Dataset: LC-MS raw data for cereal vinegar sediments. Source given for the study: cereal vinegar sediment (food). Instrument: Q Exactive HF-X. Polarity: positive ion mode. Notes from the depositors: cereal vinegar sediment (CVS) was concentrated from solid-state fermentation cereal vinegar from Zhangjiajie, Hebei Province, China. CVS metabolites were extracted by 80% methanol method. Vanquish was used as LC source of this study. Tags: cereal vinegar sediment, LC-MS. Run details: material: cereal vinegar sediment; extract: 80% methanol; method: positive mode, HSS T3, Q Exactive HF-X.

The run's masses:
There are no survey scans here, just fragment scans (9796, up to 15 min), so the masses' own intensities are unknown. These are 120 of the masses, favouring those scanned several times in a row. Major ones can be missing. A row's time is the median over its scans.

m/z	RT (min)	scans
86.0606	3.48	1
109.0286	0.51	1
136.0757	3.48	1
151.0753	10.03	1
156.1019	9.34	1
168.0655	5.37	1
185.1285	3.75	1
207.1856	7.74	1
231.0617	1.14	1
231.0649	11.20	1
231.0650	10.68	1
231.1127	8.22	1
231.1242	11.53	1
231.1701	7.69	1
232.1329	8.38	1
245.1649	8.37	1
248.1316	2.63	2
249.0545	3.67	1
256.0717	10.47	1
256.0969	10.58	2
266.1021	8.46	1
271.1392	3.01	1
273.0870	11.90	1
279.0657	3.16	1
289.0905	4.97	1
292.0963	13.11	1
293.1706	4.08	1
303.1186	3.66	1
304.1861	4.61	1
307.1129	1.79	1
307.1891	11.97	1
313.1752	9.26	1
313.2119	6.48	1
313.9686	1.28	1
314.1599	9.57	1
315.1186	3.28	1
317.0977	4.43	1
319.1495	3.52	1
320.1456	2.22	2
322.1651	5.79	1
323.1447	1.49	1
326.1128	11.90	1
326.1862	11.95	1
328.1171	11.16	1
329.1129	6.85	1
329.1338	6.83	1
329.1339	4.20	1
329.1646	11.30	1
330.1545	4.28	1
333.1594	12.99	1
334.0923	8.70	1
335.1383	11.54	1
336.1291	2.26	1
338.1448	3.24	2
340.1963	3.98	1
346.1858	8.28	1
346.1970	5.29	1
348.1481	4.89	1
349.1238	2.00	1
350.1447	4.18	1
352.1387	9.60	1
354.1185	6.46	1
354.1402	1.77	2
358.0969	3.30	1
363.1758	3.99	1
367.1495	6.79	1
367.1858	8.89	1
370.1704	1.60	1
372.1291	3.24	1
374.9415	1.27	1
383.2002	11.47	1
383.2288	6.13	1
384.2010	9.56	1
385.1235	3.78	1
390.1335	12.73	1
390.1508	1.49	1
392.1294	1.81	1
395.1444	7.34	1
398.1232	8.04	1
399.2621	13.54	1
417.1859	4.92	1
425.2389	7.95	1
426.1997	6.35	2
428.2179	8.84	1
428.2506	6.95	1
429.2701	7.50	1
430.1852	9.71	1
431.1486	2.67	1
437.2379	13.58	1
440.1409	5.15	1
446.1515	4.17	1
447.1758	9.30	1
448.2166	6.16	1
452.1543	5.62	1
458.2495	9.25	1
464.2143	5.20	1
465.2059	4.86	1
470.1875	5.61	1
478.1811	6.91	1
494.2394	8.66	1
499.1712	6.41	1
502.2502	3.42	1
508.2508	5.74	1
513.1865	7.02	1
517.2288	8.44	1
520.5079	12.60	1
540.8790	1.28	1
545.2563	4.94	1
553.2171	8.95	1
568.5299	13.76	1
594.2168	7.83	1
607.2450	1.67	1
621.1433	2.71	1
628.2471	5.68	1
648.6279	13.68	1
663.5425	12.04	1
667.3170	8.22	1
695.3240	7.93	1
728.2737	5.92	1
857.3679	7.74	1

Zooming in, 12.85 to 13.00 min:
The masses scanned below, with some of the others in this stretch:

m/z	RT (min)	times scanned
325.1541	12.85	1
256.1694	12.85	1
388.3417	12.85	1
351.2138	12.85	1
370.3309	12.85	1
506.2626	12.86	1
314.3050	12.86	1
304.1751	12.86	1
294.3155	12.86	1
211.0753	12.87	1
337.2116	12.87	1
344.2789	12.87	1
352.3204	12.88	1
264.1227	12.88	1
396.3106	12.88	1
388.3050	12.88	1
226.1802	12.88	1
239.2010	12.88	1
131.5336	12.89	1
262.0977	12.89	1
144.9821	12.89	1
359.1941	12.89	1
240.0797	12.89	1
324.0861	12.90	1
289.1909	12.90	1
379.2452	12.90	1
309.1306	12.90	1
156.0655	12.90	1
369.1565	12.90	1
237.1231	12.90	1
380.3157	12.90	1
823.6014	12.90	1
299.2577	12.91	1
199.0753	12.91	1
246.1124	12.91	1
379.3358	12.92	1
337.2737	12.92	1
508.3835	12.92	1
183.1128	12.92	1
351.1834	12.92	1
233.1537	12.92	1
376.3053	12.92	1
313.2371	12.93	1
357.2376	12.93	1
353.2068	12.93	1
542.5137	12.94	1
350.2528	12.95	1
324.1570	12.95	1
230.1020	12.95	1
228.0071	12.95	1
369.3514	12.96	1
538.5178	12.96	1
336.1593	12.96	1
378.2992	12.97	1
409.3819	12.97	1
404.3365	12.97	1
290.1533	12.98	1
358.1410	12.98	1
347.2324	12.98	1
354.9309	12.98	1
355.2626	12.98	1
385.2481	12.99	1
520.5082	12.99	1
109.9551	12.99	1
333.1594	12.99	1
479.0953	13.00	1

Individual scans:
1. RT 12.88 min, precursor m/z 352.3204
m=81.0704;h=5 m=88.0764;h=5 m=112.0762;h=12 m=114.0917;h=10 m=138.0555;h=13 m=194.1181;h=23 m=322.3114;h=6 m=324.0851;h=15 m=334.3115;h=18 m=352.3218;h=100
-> Tentative composition C22H42NO2+. A better scan would help confirm this. Confidence 0.86.
Fragment ions: 81.0704 C6H9+; 88.0764 C4H10NO+; 112.0762 C6H10NO+; 114.0917 C6H12NO+; 322.3114 C21H40NO+ (CH2O lost); 334.3115 C22H40NO+ (H2O lost); 352.3218 C22H42NO2+ (precursor)

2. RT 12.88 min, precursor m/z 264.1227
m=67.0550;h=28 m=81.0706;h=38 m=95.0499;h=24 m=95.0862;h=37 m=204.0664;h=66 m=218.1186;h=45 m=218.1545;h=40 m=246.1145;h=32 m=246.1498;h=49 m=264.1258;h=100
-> Composition C14H18NO4+; not identified further. Confidence 0.96.
Fragment ions: 67.0550 C5H7+ (C9H11NO4 lost); 81.0706 C6H9+ (C8H9NO4 lost); 95.0499 C6H7O+ (C8H11NO3 lost); 95.0862 C7H11+ (C7H7NO4 lost); 204.0664 C11H10NO3+ (C3H8O lost); 218.1186 C13H16NO2+ (CH2O2 lost); 246.1145 C14H16NO3+ (H2O lost); 264.1258 C14H18NO4+ (precursor)

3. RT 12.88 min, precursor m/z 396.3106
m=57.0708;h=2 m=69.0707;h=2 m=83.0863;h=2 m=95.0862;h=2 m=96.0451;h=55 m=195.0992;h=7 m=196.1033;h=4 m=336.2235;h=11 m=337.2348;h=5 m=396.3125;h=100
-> Ranked ion formulas (unconfirmed): C23H42NO4+ 0.66. Assuming C23H42NO4+: peaks explained: 96.0451 C5H6NO+, 95.0862 C7H11+, 83.0863 C6H11+, 69.0707 C5H9+, 57.0708 C4H9+.

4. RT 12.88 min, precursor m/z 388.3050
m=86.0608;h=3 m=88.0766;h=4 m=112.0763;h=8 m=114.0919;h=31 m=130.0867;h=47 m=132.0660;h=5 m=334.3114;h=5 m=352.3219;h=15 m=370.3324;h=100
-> Tentative composition C21H42NO5+. This ion alone may not settle the call. Some main peaks are unassigned, so the spectrum may be mixed.

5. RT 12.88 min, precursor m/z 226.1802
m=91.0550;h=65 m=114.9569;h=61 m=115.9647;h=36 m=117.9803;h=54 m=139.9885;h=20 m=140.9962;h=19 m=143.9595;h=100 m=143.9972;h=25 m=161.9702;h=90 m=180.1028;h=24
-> Tentative composition C13H24NO2+. This spectrum alone may not be enough to confirm it. Some main peaks are unassigned, so the spectrum may be mixed.

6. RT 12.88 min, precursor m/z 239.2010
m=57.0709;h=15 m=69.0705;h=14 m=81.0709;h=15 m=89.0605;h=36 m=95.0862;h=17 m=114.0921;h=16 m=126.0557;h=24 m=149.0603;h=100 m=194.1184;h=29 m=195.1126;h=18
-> Ion C15H27O2+, likely [M+H]+ of C15H26O2; structure open.

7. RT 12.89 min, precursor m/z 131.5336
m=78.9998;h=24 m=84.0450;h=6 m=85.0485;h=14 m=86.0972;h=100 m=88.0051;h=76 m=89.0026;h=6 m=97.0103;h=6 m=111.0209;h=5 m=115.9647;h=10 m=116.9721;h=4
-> Unknown.

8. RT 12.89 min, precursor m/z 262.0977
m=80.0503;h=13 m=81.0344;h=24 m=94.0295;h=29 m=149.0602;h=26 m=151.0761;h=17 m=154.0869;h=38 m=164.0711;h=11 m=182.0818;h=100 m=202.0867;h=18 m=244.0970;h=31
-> Low-mass fragments fit 154.0869 C8H12NO2+, 94.0295 C5H4NO+, 81.0344 C5H5O+, 80.0503 C5H6N+.

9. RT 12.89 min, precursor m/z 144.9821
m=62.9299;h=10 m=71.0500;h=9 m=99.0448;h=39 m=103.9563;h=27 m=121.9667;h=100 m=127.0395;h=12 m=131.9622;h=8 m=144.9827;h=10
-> Reads as inorganic or metal-containing ion. Confidence 0.80.

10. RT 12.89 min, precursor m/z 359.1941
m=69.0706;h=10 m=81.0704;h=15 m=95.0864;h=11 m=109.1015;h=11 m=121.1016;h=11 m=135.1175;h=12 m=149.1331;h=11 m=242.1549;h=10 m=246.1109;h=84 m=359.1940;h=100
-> Low-mass fragments fit 149.1331 C11H17+, 135.1175 C10H15+, 121.1016 C9H13+, 109.1015 C8H13+, 95.0864 C7H11+, 81.0704 C6H9+, 69.0706 C5H9+.

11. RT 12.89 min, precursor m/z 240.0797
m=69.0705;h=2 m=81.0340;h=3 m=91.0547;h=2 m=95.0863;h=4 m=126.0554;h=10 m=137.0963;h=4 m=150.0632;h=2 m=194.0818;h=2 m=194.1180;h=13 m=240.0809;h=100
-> Low-mass fragments fit 126.0554 C6H8NO2+, 95.0863 C7H11+, 91.0547 C7H7+, 81.0340 C5H5O+, 69.0705 C5H9+.

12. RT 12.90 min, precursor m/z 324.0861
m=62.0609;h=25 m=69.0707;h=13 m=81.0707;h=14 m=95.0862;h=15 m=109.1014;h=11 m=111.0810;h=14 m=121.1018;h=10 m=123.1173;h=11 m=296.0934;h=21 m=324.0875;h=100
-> Losses from the precursor: CO to 296.0934. Ranked ion formulas (unconfirmed): C10H18N3O7S+ 0.51. If right, neutral C10H17N3O7S, [M+H]+. Assuming C10H18N3O7S+: assigned ions: 296.0934 C9H18N3O6S+, 123.1173 C9H15+, 121.1018 C9H13+, 111.0810 C7H11O+, 109.1014 C8H13+, 95.0862 C7H11+, 81.0707 C6H9+, 69.0707 C5H9+, 62.0609 C2H8NO+.

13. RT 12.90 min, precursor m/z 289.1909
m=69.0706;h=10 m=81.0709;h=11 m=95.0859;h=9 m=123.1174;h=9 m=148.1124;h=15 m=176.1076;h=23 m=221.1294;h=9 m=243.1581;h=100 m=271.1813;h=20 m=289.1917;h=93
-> Tentative composition C17H25N2O2+.

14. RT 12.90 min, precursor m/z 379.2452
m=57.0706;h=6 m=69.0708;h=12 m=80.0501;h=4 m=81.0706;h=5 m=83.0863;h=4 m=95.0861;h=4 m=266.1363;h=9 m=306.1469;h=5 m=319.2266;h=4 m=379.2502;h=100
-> Losses from the precursor: C2H4O2 to 319.2266. Low-mass fragments fit 95.0861 C7H11+, 83.0863 C6H11+, 81.0706 C6H9+, 80.0501 C5H6N+, 69.0708 C5H9+, 57.0706 C4H9+.

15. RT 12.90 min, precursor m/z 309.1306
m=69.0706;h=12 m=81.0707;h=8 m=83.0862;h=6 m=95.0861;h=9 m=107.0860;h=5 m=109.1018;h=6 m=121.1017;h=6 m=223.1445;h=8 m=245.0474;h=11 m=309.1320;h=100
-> Tentative composition C14H22NaO6+. Confidence 0.59.
Fragment ions: 69.0706 C5H9+; 81.0707 C6H9+; 83.0862 C6H11+; 95.0861 C7H11+; 107.0860 C8H11+; 109.1018 C8H13+; 121.1017 C9H13+ (C5H9NaO6 lost); 309.1320 C14H22NaO6+ (precursor)

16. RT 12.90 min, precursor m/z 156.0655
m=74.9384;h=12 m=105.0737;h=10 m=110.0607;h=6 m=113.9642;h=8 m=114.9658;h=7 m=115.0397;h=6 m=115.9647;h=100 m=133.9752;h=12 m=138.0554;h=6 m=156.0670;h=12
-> Tentative composition C7H10NO3+. Possibly formed in the source. Some main peaks are unassigned, so the spectrum may be mixed.

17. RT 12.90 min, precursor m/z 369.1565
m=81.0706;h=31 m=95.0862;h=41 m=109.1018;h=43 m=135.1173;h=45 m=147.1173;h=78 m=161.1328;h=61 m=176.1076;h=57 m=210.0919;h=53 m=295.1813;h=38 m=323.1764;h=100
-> Low-mass fragments fit 161.1328 C12H17+, 147.1173 C11H15+, 135.1173 C10H15+, 109.1018 C8H13+, 95.0862 C7H11+, 81.0706 C6H9+.

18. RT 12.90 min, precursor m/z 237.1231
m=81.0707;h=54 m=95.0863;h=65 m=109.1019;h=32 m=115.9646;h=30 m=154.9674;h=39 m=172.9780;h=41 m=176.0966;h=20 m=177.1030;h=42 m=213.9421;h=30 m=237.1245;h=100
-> Tentatively Cyclobarbital, CCC1(C2=CCCCC2)C(=O)NC(=O)NC1=O (C12H16N2O3, [M+H]+). Confidence 0.56.
Ranked candidates for C12H16N2O3 [M+H]+: 56% Cyclobarbital, CCC1(C2=CCCCC2)C(=O)NC(=O)NC1=O; 4% CC1=C(C)CC2(C(=O)NC(=O)NC2=O)C(C)C1; 40% not listed
Fragment ions: 81.0707 C6H9+ (C6H8N2O3 lost); 95.0863 C7H11+ (C5H6N2O3 lost); 109.1019 C8H13+ (C4H4N2O3 lost); 177.1030 C10H13N2O+ (C2H4O2 lost); 237.1245 C12H17N2O3+ (precursor)

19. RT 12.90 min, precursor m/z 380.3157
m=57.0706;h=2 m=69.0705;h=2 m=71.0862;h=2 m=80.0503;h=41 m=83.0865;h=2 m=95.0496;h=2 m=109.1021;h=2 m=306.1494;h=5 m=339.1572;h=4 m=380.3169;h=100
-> Tentative composition C23H42NO3+. Confidence 0.56.
Fragment ions: 69.0705 C5H9+; 71.0862 C5H11+; 80.0503 C5H6N+; 83.0865 C6H11+; 95.0496 C6H7O+; 109.1021 C8H13+; 380.3169 C23H42NO3+ (precursor)

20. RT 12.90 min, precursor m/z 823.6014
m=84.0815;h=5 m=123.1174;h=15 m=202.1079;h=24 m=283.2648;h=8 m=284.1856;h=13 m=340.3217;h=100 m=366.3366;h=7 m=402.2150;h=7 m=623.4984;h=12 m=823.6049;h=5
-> Low-mass fragments fit 123.1174 C9H15+, 84.0815 C5H10N+.

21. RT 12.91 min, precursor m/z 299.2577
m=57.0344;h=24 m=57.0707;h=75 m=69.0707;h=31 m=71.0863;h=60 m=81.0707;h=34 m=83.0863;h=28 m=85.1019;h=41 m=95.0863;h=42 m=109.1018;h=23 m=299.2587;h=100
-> Composition C18H35O3+; not identified further. Confidence 1.00. Class: Glycerolipids.
Fragment ions: 57.0344 C3H5O+; 57.0707 C4H9+; 69.0707 C5H9+; 71.0863 C5H11+; 81.0707 C6H9+; 83.0863 C6H11+; 85.1019 C6H13+; 95.0863 C7H11+; 109.1018 C8H13+ (C10H22O3 lost); 299.2587 C18H35O3+ (precursor)

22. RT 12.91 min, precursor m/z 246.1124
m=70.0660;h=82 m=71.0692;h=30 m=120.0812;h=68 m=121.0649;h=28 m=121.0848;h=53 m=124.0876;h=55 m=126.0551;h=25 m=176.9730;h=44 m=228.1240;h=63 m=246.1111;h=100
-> Tentative composition C14H16NO3+.

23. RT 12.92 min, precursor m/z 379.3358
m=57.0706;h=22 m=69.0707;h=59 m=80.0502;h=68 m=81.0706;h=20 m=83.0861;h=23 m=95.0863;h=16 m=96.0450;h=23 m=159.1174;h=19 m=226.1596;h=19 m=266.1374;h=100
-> Tentative composition C28H43+. This spectrum alone may not be enough to confirm it.

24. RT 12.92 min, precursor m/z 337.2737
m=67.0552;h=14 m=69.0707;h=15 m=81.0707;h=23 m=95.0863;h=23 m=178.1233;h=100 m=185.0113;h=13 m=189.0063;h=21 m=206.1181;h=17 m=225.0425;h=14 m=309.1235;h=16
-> Composition C21H37O3+; not identified further. Some main peaks are unassigned, so the spectrum may be mixed.

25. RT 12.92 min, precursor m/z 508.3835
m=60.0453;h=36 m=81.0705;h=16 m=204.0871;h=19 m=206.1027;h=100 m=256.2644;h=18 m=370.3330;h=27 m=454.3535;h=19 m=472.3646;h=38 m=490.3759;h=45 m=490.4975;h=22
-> Ion C26H54NO8+, likely [M+H]+ of C26H53NO8; structure open. Confidence 0.94.
Fragment ions: 60.0453 C2H6NO+; 81.0705 C6H9+; 204.0871 C8H14NO5+; 206.1027 C8H16NO5+; 256.2644 C16H34NO+; 370.3330 C22H44NO3+ (C4H10O5 lost); 454.3535 C26H48NO5+ (3 H2O lost); 472.3646 C26H50NO6+ (2 H2O lost); 490.3759 C26H52NO7+ (H2O lost)

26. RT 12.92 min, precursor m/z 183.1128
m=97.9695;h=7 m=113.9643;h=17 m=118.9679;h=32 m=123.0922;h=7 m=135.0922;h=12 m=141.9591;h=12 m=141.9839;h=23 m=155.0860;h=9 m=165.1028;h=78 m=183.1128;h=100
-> Tentative composition C9H15N2O2+.

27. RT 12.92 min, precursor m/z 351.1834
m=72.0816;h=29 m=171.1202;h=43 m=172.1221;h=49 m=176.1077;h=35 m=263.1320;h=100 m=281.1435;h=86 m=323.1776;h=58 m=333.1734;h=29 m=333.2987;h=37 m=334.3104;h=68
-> Losses from the precursor: H2O to 333.1734, C6H12O6 to 171.1202. Low-mass fragments fit 72.0816 C4H10N+.

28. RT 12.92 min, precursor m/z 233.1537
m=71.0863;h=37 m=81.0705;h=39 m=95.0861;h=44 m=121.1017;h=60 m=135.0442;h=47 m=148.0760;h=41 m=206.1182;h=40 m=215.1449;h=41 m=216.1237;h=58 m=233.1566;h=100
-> Losses from the precursor: H2O to 215.1449. Low-mass fragments fit 121.1017 C9H13+, 95.0861 C7H11+, 81.0705 C6H9+, 71.0863 C5H11+.

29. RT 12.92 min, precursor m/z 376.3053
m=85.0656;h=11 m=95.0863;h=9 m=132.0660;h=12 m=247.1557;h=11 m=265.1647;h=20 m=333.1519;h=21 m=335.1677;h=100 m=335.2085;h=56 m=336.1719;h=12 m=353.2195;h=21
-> Tentative composition C20H42NO5+. Some main peaks are unassigned, so the spectrum may be mixed.

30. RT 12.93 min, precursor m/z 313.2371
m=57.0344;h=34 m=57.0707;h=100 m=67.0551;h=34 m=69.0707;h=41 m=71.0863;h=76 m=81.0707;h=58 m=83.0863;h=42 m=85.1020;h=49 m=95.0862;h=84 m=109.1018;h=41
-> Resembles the [M+H-H2O]+ spectrum of 8-hydroxy-8-(3-octyloxiran-2-yl)octanoic acid (CCCCCCCCC1OC1C(O)CCCCCCC(=O)O, m/z 297.2424); the precursor differs by +O. Ion formula C18H33O4+. The formula is firmer than the structure.
Fragment ions: 57.0707 C4H9+; 67.0551 C5H7+; 69.0707 C5H9+; 71.0863 C5H11+; 81.0707 C6H9+; 83.0863 C6H11+; 85.1020 C6H13+; 95.0862 C7H11+; 109.1018 C8H13+

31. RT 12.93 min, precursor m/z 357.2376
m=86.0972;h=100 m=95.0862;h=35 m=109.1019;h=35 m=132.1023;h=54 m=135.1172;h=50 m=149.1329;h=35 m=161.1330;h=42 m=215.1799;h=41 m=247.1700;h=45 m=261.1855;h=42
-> Low-mass fragments fit 161.1330 C12H17+, 149.1329 C11H17+, 135.1172 C10H15+, 132.1023 C6H14NO2+, 109.1019 C8H13+, 95.0862 C7H11+, 86.0972 C5H12N+. Possible markers: 86.0972 (leucine or isoleucine immonium). Ranked ion formulas (unconfirmed): C18H33N2O5+ 0.35.

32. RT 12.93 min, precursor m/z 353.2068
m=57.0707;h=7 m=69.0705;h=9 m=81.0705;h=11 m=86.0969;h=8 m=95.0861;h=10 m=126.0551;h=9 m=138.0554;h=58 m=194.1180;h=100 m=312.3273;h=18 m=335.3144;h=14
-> Tentative composition C18H29N2O5+. This spectrum alone may not be enough to confirm it. Confidence 0.75.
Fragment ions: 57.0707 C4H9+; 69.0705 C5H9+; 81.0705 C6H9+; 86.0969 C5H12N+; 95.0861 C7H11+; 126.0551 C6H8NO2+; 138.0554 C7H8NO2+; 194.1180 C11H16NO2+ (C7H13NO3 lost)

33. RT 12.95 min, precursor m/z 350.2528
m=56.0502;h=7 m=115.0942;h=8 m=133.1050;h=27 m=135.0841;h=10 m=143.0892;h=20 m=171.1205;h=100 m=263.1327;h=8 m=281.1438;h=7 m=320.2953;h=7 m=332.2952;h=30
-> Low-mass fragments fit 56.0502 C3H6N+.

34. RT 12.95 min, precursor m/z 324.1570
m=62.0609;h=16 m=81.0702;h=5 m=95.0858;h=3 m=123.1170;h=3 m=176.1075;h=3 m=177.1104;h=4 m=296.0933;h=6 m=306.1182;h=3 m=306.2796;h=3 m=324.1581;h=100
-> Tentative composition C18H23NNaO3+. This ion alone may not settle the call. Confidence 0.53.
Fragment ions: 62.0609 C2H8NO+; 81.0702 C6H9+; 95.0858 C7H11+; 123.1170 C9H15+; 176.1075 C11H14NO+ (C7H9NaO2 lost); 324.1581 C18H23NNaO3+ (precursor)

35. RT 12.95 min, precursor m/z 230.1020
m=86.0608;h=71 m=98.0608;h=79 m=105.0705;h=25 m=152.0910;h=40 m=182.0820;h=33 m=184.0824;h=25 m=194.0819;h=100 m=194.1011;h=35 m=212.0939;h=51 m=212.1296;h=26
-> Composition C10H16NO5+; not identified further. Confidence 0.99.
Fragment ions: 86.0608 C4H8NO+ (C6H8O4 lost); 98.0608 C5H8NO+ (C5H8O4 lost); 105.0705 C8H9+ (C2H7NO5 lost); 182.0820 C9H12NO3+ (CH4O2 lost); 194.0819 C10H12NO3+ (2 H2O lost)

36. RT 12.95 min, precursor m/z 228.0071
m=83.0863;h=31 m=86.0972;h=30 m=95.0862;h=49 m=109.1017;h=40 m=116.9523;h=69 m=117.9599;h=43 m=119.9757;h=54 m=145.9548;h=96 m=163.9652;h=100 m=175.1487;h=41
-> No confident match or formula.

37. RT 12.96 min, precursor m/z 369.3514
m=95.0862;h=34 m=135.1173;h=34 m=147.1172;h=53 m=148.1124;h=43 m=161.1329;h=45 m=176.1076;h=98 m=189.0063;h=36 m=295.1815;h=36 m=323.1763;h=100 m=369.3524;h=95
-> Composition C27H45+; not identified further.

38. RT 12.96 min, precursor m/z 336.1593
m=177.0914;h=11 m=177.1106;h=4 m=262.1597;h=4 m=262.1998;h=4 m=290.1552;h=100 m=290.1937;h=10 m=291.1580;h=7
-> Tentative composition C21H22NO3+. Confidence 0.63.
Fragment ions: 177.0914 C11H13O2+ (C10H9NO lost); 262.1597 C19H20N+ (C2H2O3 lost); 290.1552 C20H20NO+ (CH2O2 lost)

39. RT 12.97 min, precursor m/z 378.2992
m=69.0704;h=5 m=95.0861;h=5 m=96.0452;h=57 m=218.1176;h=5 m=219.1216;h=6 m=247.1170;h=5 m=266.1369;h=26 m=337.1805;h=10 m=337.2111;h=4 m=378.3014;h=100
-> Tentative composition C23H40NO3+. This ion alone may not settle the call. Confidence 0.66.
Fragment ions: 69.0704 C5H9+; 95.0861 C7H11+; 96.0452 C5H6NO+; 378.3014 C23H40NO3+ (precursor)

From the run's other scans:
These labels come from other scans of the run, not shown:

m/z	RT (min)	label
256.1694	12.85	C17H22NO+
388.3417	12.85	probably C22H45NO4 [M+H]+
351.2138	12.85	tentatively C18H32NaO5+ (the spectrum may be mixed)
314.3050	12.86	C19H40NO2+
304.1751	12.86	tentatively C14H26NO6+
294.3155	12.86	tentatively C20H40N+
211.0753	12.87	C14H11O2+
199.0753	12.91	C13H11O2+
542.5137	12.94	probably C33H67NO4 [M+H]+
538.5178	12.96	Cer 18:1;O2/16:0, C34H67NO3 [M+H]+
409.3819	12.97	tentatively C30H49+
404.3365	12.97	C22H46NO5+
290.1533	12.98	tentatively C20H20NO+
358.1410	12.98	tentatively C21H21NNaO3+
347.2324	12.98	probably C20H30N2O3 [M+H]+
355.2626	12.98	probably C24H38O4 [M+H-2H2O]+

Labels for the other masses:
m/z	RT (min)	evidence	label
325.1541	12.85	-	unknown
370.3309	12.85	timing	probably [M+H-H2O]+ of the molecule that gives 388.3417 (C22H45NO4)
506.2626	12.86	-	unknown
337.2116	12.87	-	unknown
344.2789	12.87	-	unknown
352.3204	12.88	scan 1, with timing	probably [M+H-2H2O]+ of the molecule that gives 388.3417 (C22H45NO4)
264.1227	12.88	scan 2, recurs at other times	C14H18NO4+ (perhaps background, or a peak's tail)
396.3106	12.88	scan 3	unknown
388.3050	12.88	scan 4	tentatively C21H42NO5+ (the spectrum may be mixed)
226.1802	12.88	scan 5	tentatively C13H24NO2+ (the spectrum may be mixed)
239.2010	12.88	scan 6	probably C15H26O2 [M+H]+
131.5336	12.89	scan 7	unknown
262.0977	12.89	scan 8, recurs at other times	unknown (perhaps background, or a peak's tail)
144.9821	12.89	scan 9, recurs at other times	probably an inorganic or metal-containing ion (perhaps background, or a peak's tail)
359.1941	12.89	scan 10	unknown
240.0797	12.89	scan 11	unknown
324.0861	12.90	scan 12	unknown
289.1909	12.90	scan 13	tentatively C17H25N2O2+
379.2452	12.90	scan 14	unknown
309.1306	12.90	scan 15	tentatively C14H22NaO6+
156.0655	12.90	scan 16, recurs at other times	tentatively C7H10NO3+ (the spectrum may be mixed) (perhaps background, or a peak's tail)
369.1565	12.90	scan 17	unknown
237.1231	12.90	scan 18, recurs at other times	tentatively Cyclobarbital, C12H16N2O3 [M+H]+ (perhaps background, or a peak's tail)
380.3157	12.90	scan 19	tentatively C23H42NO3+
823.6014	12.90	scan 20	unknown
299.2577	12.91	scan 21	C18H35O3+
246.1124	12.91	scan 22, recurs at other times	tentatively C14H16NO3+ (perhaps background, or a peak's tail)
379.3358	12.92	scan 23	tentatively C28H43+
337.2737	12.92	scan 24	probably C21H37O3+ (the spectrum may be mixed)
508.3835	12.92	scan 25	probably C26H53NO8 [M+H]+
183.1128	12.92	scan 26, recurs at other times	tentatively C9H15N2O2+ (perhaps background, or a peak's tail)
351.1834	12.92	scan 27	unknown
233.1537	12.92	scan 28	unknown
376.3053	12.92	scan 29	tentatively C20H42NO5+ (the spectrum may be mixed)
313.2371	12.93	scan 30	C18H33O4+
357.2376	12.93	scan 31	unknown
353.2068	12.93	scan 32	tentatively C18H29N2O5+
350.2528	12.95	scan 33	unknown
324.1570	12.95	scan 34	tentatively C18H23NNaO3+
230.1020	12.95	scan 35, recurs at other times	C10H16NO5+ (perhaps background, or a peak's tail)
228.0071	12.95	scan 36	unknown
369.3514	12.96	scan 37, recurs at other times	probably C27H45+ (perhaps background, or a peak's tail)
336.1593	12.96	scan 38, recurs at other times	tentatively C21H22NO3+ (perhaps background, or a peak's tail)
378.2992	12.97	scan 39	tentatively C23H40NO3+
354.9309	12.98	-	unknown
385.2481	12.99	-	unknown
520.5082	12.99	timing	probably [M+H-H2O]+ of the molecule that gives 538.5178 (Cer 18:1;O2/16:0)
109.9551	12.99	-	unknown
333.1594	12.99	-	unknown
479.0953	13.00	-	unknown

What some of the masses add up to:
- At 12.85 min, 3 masses probably come from one molecule, C22H45NO4: 388.3417 [M+H]+, 370.3309 [M+H-H2O]+ and 352.3204 [M+H-2H2O]+.
- At 12.96 min, 2 masses probably come from one molecule, Cer 18:1;O2/16:0 (C34H67NO3): 538.5178 [M+H]+ and 520.5082 [M+H-H2O]+.